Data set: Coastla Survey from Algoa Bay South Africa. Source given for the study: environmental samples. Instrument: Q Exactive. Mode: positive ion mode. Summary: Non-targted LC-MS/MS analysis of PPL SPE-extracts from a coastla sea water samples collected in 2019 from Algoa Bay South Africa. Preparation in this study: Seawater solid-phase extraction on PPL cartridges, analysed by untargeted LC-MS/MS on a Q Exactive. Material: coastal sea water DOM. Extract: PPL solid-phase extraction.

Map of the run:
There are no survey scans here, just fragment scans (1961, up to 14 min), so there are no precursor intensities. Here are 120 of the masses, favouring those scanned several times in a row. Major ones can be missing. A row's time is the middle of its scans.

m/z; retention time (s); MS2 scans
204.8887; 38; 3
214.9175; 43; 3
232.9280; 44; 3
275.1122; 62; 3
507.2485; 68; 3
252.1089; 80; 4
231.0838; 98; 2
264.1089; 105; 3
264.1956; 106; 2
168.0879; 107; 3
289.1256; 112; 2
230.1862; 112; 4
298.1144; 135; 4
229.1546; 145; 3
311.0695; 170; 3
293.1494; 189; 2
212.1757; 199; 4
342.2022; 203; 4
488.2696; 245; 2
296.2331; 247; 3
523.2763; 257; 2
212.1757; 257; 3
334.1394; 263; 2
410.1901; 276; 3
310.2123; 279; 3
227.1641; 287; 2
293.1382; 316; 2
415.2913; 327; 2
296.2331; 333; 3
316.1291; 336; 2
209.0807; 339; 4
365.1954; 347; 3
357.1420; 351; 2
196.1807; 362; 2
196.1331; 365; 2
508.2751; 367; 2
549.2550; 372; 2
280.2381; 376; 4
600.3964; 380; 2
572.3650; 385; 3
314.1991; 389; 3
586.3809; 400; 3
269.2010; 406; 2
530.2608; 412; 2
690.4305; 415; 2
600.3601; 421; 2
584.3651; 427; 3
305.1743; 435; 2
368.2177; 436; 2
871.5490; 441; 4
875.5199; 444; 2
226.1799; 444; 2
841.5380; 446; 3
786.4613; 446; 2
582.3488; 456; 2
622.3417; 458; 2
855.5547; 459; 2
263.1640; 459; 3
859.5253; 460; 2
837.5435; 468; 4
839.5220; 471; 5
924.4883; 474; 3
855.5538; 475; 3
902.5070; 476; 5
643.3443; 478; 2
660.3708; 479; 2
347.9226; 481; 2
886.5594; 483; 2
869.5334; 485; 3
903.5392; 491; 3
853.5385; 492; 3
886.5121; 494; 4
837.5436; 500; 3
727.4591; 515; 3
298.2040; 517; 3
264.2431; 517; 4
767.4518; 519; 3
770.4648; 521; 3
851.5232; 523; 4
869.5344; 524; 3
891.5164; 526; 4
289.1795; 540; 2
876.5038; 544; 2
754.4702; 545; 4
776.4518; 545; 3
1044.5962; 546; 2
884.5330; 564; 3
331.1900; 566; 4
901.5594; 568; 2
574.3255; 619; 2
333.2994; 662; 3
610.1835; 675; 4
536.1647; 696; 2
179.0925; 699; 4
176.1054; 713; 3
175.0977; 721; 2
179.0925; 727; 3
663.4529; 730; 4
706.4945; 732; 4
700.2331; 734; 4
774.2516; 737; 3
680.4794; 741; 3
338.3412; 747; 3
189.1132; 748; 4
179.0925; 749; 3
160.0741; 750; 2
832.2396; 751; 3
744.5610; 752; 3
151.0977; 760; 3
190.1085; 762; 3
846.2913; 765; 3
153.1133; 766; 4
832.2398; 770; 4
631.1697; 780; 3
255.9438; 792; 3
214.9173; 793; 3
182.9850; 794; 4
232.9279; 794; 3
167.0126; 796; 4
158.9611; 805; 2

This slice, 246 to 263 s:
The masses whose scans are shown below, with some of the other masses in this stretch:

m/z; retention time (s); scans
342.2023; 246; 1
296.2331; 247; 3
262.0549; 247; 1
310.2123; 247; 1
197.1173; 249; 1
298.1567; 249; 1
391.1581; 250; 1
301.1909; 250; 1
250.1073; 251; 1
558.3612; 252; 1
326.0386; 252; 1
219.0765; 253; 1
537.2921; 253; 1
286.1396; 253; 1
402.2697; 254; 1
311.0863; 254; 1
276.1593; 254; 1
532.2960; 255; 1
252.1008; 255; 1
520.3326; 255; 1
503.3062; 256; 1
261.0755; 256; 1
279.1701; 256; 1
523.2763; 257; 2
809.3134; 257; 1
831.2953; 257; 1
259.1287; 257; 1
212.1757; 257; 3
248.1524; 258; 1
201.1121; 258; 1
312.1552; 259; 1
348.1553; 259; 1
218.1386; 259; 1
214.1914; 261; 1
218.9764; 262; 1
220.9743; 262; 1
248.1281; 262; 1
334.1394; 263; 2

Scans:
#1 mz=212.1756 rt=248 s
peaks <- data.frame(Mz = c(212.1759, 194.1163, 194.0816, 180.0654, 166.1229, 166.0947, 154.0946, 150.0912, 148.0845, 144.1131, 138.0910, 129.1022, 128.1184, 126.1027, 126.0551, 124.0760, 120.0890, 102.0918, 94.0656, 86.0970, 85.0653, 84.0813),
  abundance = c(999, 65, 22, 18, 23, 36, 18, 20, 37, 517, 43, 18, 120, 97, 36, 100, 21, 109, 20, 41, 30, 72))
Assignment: Best ion formula, uncertain: C11H22N3O+.
Peak formulas, by exact mass:
- 212.1759: C11H22N3O+ precursor
- 166.1229: C10H16NO+
- 144.1131: C6H14N3O+
- 138.0910: C8H12NO+
- 128.1184: C6H14N3+
- 126.1027: C6H12N3+
- 124.0760: C7H10NO+
- 102.0918: C5H12NO+
- 86.0970: C5H12N+
- 85.0653: C5H9O+
- 84.0813: C5H10N+

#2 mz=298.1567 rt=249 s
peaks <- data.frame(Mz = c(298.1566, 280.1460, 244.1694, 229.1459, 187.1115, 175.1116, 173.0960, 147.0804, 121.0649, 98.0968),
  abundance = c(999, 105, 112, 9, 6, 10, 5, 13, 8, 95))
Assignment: Ranked ion formulas (unconfirmed): C16H25ClNO2+, score 0.41. Losses from the precursor: H2O to 280.1460. Small ions: 121.0649 C8H9O+, 98.0968 C6H12N+.

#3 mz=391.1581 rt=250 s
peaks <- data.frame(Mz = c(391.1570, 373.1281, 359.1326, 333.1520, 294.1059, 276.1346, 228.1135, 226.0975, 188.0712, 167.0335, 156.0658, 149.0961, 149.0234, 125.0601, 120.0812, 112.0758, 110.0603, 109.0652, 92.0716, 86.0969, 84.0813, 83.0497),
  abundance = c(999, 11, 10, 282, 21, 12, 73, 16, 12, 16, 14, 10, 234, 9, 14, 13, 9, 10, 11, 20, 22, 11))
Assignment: Small ions: 120.0812 C8H10N+, 86.0969 C5H12N+, 84.0813 C5H10N+.

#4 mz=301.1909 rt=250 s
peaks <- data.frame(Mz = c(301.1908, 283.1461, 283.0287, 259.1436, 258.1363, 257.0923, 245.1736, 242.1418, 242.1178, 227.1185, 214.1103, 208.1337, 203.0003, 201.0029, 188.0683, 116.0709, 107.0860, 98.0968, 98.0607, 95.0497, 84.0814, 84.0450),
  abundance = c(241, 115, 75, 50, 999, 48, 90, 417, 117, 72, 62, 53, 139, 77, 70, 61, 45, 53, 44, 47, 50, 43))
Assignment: Likely formula C18H24N2O2 ([M+H]+, ion C18H25N2O2+).
Peak formulas, by exact mass:
- 301.1908: C18H25N2O2+ precursor
- 258.1363: C15H18N2O2+•
- 242.1418: C15H18N2O+•
- 242.1178: C15H16NO2+
- 227.1185: C14H15N2O+
- 208.1337: C12H18NO2+
- 116.0709: C5H10NO2+
- 107.0860: C8H11+
- 98.0968: C6H12N+
- 98.0607: C5H8NO+
- 95.0497: C6H7O+
- 84.0814: C5H10N+
- 84.0450: C4H6NO+

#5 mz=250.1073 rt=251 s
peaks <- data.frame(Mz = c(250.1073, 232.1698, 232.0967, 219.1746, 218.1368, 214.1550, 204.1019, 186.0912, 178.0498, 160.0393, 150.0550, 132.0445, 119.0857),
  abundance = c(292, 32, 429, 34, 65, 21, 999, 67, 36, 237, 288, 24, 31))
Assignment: The ion is C13H16NO4+. Class: Carboxylic acids and derivatives.
Peak formulas, by exact mass:
- 250.1073: C13H16NO4+ precursor
- 232.0967: C13H14NO3+
- 204.1019: C12H14NO2+
- 186.0912: C12H12NO+
- 160.0393: C9H6NO2+
- 150.0550: C8H8NO2+

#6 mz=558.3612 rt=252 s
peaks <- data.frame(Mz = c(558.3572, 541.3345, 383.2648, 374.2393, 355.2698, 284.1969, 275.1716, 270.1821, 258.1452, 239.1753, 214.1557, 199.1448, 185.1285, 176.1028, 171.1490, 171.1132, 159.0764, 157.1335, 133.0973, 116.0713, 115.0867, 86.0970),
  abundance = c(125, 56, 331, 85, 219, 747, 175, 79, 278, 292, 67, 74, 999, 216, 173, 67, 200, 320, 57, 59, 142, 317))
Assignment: Best ion formula, uncertain: C25H48N7O7+.
Peak formulas, by exact mass:
- 558.3572: C25H48N7O7+ precursor
- 541.3345: C25H45N6O7+
- 374.2393: C16H32N5O5+
- 355.2698: C16H33N7O2+•
- 284.1969: C14H26N3O3+
- 275.1716: C11H23N4O4+
- 270.1821: C13H24N3O3+
- 258.1452: C11H20N3O4+
- 239.1753: C13H23N2O2+
- 214.1557: C10H20N3O2+
- 199.1448: C10H19N2O2+
- 185.1285: C9H17N2O2+
- 176.1028: C6H14N3O3+
- 171.1490: C9H19N2O+
- 171.1132: C8H15N2O2+
- 159.0764: C6H11N2O3+
- 157.1335: C8H17N2O+
- 133.0973: C5H13N2O2+
- 116.0713: C5H10NO2+
- 115.0867: C5H11N2O+
- 86.0970: C5H12N+

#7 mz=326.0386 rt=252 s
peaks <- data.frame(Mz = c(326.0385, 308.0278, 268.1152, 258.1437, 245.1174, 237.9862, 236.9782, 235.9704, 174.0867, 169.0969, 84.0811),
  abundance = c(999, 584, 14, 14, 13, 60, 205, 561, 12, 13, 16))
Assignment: Ranked ion formulas (unconfirmed): C8H13N3O9P+, score 0.61; C10H13KN3O7+, score 0.35. If right, neutral C8H12N3O9P, [M+H]+. Assuming C8H13N3O9P+: fragments: 308.0278 C8H11N3O8P+, 237.9862 C4H5N3O7P+, 235.9704 C4H3N3O7P+. Losses from the precursor: H2O to 308.0278.

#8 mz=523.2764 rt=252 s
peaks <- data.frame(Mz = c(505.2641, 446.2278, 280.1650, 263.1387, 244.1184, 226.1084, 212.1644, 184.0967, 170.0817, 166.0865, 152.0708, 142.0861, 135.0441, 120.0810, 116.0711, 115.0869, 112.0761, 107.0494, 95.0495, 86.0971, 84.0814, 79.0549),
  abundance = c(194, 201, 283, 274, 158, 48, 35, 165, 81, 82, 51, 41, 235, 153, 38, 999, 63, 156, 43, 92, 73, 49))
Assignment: Likely formula C25H38N4O8 ([M+H]+, ion C25H39N4O8+). This scan alone may not settle the call.
Peak formulas, by exact mass:
- 244.1184: C11H18NO5+
- 226.1084: C11H16NO4+
- 184.0967: C9H14NO3+
- 170.0817: C8H12NO3+
- 166.0865: C9H12NO2+
- 152.0708: C8H10NO2+
- 142.0861: C7H12NO2+
- 135.0441: C8H7O2+
- 120.0810: C8H10N+
- 115.0869: C5H11N2O+
- 112.0761: C6H10NO+
- 107.0494: C7H7O+
- 95.0495: C6H7O+
- 86.0971: C5H12N+
- 84.0814: C5H10N+
- 79.0549: C6H7+

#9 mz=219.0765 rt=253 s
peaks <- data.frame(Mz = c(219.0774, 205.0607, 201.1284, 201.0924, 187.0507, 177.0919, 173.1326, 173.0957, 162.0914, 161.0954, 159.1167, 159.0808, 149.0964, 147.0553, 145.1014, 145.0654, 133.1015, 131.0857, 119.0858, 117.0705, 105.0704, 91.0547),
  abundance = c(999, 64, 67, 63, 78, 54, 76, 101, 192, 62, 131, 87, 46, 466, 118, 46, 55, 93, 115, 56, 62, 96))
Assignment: [M+H]+ of C11H10N2O3; a weak lead is O=C(O)CCn1cnc2ccccc2c1=O or something close to it.
Peak formulas, by exact mass:
- 219.0774: C11H11N2O3+ precursor
- 205.0607: C10H9N2O3+
- 187.0507: C10H7N2O2+
- 147.0553: C8H7N2O+
- 145.0654: C10H9O+
- 131.0857: C10H11+
- 119.0858: C9H11+
- 117.0705: C9H9+
- 105.0704: C8H9+
- 91.0547: C7H7+
Structure candidates for C11H10N2O3 [M+H]+, most likely first:
- O=C(O)CCn1cnc2ccccc2c1=O 13%
- 2-(4-oxoquinazolin-3(4H)-yl)propanoic acid, CC(C(=O)O)n1cnc2ccccc2c1=O 3%
- none of these 84%

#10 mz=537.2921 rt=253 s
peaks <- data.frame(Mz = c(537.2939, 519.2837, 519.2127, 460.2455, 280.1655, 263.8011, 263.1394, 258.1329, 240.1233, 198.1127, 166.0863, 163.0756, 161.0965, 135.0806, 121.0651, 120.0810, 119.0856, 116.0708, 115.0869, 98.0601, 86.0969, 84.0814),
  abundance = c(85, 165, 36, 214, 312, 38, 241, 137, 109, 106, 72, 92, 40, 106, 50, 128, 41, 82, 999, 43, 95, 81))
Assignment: Ranked ion formulas (unconfirmed): C26H41N4O8+, score 0.40. Losses from the precursor: H2O to 519.2837. Small ions: 135.0806 C9H11O+, 121.0651 C8H9O+, 120.0810 C8H10N+, 116.0708 C5H10NO2+, 115.0869 C5H11N2O+, 86.0969 C5H12N+, 84.0814 C5H10N+.

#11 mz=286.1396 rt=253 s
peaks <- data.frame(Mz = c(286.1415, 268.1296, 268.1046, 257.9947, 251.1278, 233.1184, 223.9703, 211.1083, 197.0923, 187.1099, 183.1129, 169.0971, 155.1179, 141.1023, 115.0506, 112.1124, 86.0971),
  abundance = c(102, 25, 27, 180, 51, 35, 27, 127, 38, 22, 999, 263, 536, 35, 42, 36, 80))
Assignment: Likely formula C12H19N3O5 ([M+H]+, ion C12H20N3O5+).
Peak formulas, by exact mass:
- 286.1415: C12H20N3O5+ precursor
- 211.1083: C10H15N2O3+
- 183.1129: C9H15N2O2+
- 169.0971: C8H13N2O2+
- 155.1179: C8H15N2O+
- 115.0506: C4H7N2O2+
- 86.0971: C5H12N+

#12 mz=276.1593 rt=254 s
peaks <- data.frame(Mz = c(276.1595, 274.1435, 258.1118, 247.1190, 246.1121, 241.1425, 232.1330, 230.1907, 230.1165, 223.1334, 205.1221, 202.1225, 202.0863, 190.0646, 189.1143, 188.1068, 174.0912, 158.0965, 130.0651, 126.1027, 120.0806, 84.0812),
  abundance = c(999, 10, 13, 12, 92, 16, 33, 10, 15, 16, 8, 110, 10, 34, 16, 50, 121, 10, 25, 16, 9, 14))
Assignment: Likely formula C16H21NO3 ([M+H]+, ion C16H22NO3+).
Peak formulas, by exact mass:
- 276.1595: C16H22NO3+ precursor
- 246.1121: C14H16NO3+
- 232.1330: C14H18NO2+
- 223.1334: C13H19O3+
- 205.1221: C13H17O2+
- 202.1225: C13H16NO+
- 202.0863: C12H12NO2+
- 189.1143: C12H15NO+•
- 188.1068: C12H14NO+
- 174.0912: C11H12NO+
- 158.0965: C11H12N+
- 130.0651: C9H8N+
- 120.0806: C8H10N+
- 84.0812: C5H10N+

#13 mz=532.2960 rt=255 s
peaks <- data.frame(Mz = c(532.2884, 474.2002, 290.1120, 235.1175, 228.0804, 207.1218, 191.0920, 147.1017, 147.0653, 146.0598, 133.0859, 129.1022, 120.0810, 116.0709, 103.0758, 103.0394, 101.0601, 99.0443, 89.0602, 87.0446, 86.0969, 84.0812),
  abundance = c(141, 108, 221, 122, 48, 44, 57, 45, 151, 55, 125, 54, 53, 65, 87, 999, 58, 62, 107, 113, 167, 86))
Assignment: Likely formula C22H42O13 ([M+NH4]+, ion C22H46NO13+). Class: Carboxylic acids and derivatives.
Peak formulas, by exact mass:
- 235.1175: C10H19O6+
- 228.0804: C17H10N+
- 191.0920: C8H15O5+
- 147.1017: C7H15O3+
- 147.0653: C6H11O4+
- 133.0859: C6H13O3+
- 103.0758: C5H11O2+
- 103.0394: C4H7O3+
- 101.0601: C5H9O2+
- 99.0443: C5H7O2+
- 89.0602: C4H9O2+
- 87.0446: C4H7O2+
Structure candidates for C22H42O13 [M+NH4]+, most likely first:
- COC(=O)CCOCCOCCOCCOCCOCCOCCOCCOCCOCC(=O)O 20%
- O=CCOCCOCCOCCOCCOCCOCCOCCOCCOCCOCC(=O)O 18%
- COC(=O)COCCOCCOCCOCCOCCOCCOCCOCCOCC(=O)OC 6%
- CC(=O)OCCOCCOCCOCCOCCOCCOCCOCCOCCOCC(=O)O 6%
- none of these 50%

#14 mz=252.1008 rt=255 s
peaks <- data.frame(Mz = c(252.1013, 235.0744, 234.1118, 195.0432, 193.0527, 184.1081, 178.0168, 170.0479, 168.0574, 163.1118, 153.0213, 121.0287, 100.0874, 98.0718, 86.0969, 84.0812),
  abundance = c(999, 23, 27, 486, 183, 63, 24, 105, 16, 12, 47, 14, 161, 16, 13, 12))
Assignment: Level 3: C11H14ClN5 | [M+H]+ | Cycloguanil or isomer | CC1(C)N=C(N)N=C(N)N1c1ccc(Cl)cc1.
Peak formulas, by exact mass:
- 252.1013: C11H15ClN5+ precursor
- 235.0744: C11H12ClN4+
- 195.0432: C8H8ClN4+
- 193.0527: C10H10ClN2+
- 178.0168: C8H5ClN3+
- 170.0479: C7H9ClN3+
- 168.0574: C9H11ClN+
- 153.0213: C7H6ClN2+
- 100.0874: C4H10N3+

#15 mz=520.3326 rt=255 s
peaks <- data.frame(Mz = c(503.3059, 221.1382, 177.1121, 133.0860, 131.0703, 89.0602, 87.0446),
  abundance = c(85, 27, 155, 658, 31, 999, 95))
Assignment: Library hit: undecaethylene glycol; C22H46O12; [M+NH4]+; OCCOCCOCCOCCOCCOCCOCCOCCOCCOCCOCCO. Belongs to Organic oxygen compounds > Organooxygen compounds.
Peak formulas, by exact mass:
- 503.3059: C22H47O12+
- 221.1382: C10H21O5+ (*CCOCCOCCOCCOCCO)
- 177.1121: C8H17O4+ (*CCOCCOCCOCCO)
- 133.0860: C6H13O3+ (*CCOCCOCCO)
- 131.0703: C6H11O3+
- 89.0602: C4H9O2+ (*CCOCCO)
- 87.0446: C4H7O2+

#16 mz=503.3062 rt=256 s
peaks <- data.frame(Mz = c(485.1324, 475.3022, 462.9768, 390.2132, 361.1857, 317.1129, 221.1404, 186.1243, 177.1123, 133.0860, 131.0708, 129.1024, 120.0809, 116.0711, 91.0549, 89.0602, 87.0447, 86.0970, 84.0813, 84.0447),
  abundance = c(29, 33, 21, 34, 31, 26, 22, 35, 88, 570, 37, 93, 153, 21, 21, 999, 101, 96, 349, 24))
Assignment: Comes out with scan 15, and together they fit one molecule, C22H46O12, as [M+NH4]+ there and [M+H]+ here. Without that clue: Small ions: 133.0860 C6H13O3+, 129.1024 C6H13N2O+, 120.0809 C8H10N+, 89.0602 C4H9O2+, 87.0447 C4H7O2+, 86.0970 C5H12N+, 84.0813 C5H10N+. Commonly read as 133.0860 (polyethylene glycol unit), 120.0809 (phenylalanine immonium), 89.0602 (polyethylene glycol unit), though other structures fit.

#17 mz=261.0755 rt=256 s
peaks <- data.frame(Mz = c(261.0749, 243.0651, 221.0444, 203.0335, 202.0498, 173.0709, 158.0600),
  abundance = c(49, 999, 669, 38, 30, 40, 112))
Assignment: Likely formula C14H12O5 ([M+H]+, ion C14H13O5+).
Peak formulas, by exact mass:
- 261.0749: C14H13O5+ precursor
- 243.0651: C14H11O4+
- 221.0444: C11H9O5+
Structure candidates, most likely first:
- 2-Methoxystypandrone, COC1=CC(=O)c2c(cc(C)c(C(C)=O)c2O)C1=O as [M+H]+ 26%
- Citreoisocoumarin, CC(=O)CC(O)Cc1cc2cc(O)cc(O)c2c(=O)o1 as [M+H-H2O]+ 5%
- none of these 69%

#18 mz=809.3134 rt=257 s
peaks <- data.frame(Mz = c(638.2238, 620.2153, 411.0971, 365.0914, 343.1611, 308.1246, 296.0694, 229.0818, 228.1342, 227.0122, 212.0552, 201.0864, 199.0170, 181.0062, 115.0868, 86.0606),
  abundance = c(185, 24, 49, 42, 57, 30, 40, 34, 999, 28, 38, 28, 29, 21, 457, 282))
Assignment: Small ions: 115.0868 C5H11N2O+, 86.0606 C4H8NO+.

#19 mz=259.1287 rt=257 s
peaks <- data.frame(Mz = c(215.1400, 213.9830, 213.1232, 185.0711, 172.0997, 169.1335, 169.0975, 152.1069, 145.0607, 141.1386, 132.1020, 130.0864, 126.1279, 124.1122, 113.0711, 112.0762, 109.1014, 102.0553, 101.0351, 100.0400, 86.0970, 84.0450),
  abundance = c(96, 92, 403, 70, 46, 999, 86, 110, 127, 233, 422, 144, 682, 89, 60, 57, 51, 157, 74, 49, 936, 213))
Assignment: Likely formula C11H18N2O5 ([M+H]+, ion C11H19N2O5+).
Peak formulas, by exact mass:
- 215.1400: C10H19N2O3+
- 213.1232: C10H17N2O3+
- 169.1335: C9H17N2O+
- 169.0975: C8H13N2O2+
- 152.1069: C9H14NO+
- 145.0607: C5H9N2O3+
- 141.1386: C8H17N2+
- 132.1020: C6H14NO2+
- 130.0864: C6H12NO2+
- 126.1279: C8H16N+
- 124.1122: C8H14N+
- 113.0711: C5H9N2O+
- 112.0762: C6H10NO+
- 109.1014: C8H13+
- 102.0553: C4H8NO2+
- 101.0351: C3H5N2O2+
- 100.0400: C4H6NO2+
- 86.0970: C5H12N+
- 84.0450: C4H6NO+

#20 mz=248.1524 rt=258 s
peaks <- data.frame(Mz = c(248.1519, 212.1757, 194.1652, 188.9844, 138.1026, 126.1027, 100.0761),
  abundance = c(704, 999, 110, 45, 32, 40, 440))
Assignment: Ranked ion formulas (unconfirmed): C11H23ClN3O+, score 0.09. Losses from the precursor: HCl to 212.1757. Small ions: 100.0761 C5H10NO+.

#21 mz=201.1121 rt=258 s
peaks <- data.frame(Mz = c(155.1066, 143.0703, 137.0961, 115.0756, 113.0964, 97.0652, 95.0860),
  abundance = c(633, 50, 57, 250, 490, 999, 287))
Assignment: Likely formula C10H16O4 ([M+H]+, ion C10H17O4+).
Peak formulas, by exact mass:
- 155.1066: C9H15O2+
- 143.0703: C7H11O3+
- 137.0961: C9H13O+
- 115.0756: C6H11O2+
- 113.0964: C7H13O+
- 97.0652: C6H9O+
- 95.0860: C7H11+

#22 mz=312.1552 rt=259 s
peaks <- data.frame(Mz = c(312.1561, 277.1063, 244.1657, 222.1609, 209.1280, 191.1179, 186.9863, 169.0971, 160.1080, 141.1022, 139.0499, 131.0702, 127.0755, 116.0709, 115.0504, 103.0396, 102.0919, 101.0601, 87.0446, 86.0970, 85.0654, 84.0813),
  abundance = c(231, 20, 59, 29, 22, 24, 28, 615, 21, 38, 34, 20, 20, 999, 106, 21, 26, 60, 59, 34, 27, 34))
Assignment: Likely formula C14H21N3O5 ([M+H]+, ion C14H22N3O5+). Class: Carboxylic acids and derivatives.
Peak formulas, by exact mass:
- 312.1561: C14H22N3O5+ precursor
- 169.0971: C8H13N2O2+
- 116.0709: C5H10NO2+
- 115.0504: C4H7N2O2+
- 101.0601: C5H9O2+
- 87.0446: C4H7O2+

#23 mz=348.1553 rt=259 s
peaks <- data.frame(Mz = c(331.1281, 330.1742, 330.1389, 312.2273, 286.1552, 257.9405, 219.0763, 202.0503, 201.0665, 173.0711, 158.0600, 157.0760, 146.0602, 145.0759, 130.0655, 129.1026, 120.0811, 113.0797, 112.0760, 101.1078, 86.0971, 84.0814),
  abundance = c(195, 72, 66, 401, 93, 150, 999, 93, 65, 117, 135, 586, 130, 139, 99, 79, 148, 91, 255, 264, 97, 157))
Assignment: Likely formula C17H21N3O5 ([M+H]+, ion C17H22N3O5+).
Peak formulas, by exact mass:
- 286.1552: C16H20N3O2+
- 219.0763: C11H11N2O3+
- 202.0503: C11H8NO3+
- 201.0665: C11H9N2O2+
- 173.0711: C10H9N2O+
- 158.0600: C10H8NO+
- 157.0760: C10H9N2+
- 146.0602: C9H8NO+
- 145.0759: C9H9N2+
- 130.0655: C9H8N+
- 129.1026: C6H13N2O+
- 120.0811: C8H10N+
- 112.0760: C6H10NO+
- 101.1078: C5H13N2+
- 86.0971: C5H12N+
- 84.0814: C5H10N+

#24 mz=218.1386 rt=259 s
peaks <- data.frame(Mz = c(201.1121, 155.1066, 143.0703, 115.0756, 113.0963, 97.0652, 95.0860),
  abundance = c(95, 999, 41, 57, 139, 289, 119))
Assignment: Comes out with scan 21, and the two masses fit one molecule, C10H16O4, as [M+H]+ there and [M+NH4]+ here. So this ion is probably C10H20NO4+.
Peak formulas, by exact mass:
- 201.1121: C10H17O4+
- 155.1066: C9H15O2+
- 143.0703: C7H11O3+
- 115.0756: C6H11O2+
- 113.0963: C7H13O+
- 97.0652: C6H9O+
- 95.0860: C7H11+

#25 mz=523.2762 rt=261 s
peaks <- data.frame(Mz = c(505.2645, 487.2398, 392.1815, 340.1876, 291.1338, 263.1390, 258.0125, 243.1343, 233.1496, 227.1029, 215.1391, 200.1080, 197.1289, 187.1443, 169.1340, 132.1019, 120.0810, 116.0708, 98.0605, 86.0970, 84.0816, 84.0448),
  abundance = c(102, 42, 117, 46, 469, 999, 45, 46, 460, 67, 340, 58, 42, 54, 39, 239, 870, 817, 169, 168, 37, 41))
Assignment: Likely formula C25H38N4O8 ([M+H]+, ion C25H39N4O8+). Class: Carboxylic acids and derivatives.
Peak formulas, by exact mass:
- 392.1815: C19H26N3O6+
- 340.1876: C16H26N3O5+
- 291.1338: C15H19N2O4+
- 263.1390: C14H19N2O3+
- 243.1343: C11H19N2O4+
- 233.1496: C10H21N2O4+
- 227.1029: C10H15N2O4+
- 215.1391: C10H19N2O3+
- 200.1080: C13H14NO+
- 197.1289: C10H17N2O2+
- 187.1443: C9H19N2O2+
- 132.1019: C6H14NO2+
- 120.0810: C8H10N+
- 116.0708: C5H10NO2+
- 98.0605: C5H8NO+
- 86.0970: C5H12N+
- 84.0448: C4H6NO+

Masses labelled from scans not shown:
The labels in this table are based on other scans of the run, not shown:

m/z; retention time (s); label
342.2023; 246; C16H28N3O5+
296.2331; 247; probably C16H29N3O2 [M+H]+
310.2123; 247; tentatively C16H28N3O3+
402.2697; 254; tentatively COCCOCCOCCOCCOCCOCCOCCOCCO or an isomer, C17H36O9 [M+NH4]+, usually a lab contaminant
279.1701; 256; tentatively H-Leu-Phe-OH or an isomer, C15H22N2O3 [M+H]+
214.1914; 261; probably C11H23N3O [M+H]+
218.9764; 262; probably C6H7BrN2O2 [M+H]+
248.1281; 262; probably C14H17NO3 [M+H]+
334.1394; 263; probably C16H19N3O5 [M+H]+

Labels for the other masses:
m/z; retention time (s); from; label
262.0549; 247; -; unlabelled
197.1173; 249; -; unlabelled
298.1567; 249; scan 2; unlabelled
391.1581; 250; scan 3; unlabelled
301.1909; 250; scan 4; probably C18H24N2O2 [M+H]+
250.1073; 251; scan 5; C13H16NO4+
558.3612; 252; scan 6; tentatively C25H48N7O7+
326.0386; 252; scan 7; unlabelled
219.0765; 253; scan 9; tentatively O=C(O)CCn1cnc2ccccc2c1=O or an isomer, C11H10N2O3 [M+H]+
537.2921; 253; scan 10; unlabelled
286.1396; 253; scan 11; probably C12H19N3O5 [M+H]+
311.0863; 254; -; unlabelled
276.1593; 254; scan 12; probably C16H21NO3 [M+H]+
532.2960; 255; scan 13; probably C22H42O13 [M+NH4]+
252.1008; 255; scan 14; tentatively Cycloguanil or an isomer, C11H14ClN5 [M+H]+
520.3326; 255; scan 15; putatively undecaethylene glycol, C22H46O12 [M+NH4]+, usually a lab contaminant
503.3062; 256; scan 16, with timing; probably [M+H]+ of the molecule that gives 520.3326 (putatively undecaethylene glycol), usually a lab contaminant
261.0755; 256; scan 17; probably C14H12O5 [M+H]+
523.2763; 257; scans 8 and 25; probably C25H38N4O8 [M+H]+
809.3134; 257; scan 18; unlabelled
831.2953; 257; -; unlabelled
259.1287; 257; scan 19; probably C11H18N2O5 [M+H]+
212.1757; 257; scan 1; tentatively C11H22N3O+
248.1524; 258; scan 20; unlabelled
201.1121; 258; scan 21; probably C10H16O4 [M+H]+
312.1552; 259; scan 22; probably C14H21N3O5 [M+H]+
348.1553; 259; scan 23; probably C17H21N3O5 [M+H]+
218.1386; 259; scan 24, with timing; probably [M+NH4]+ of the molecule that gives 201.1121 (C10H16O4)
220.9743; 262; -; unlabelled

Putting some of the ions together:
- At 255 s, 2 masses probably come from one molecule, putatively undecaethylene glycol (C22H46O12), usually a lab contaminant: 520.3326 [M+NH4]+ and 503.3062 [M+H]+.
- At 258 s, 2 masses probably come from one molecule, C10H16O4: 201.1121 [M+H]+ and 218.1386 [M+NH4]+.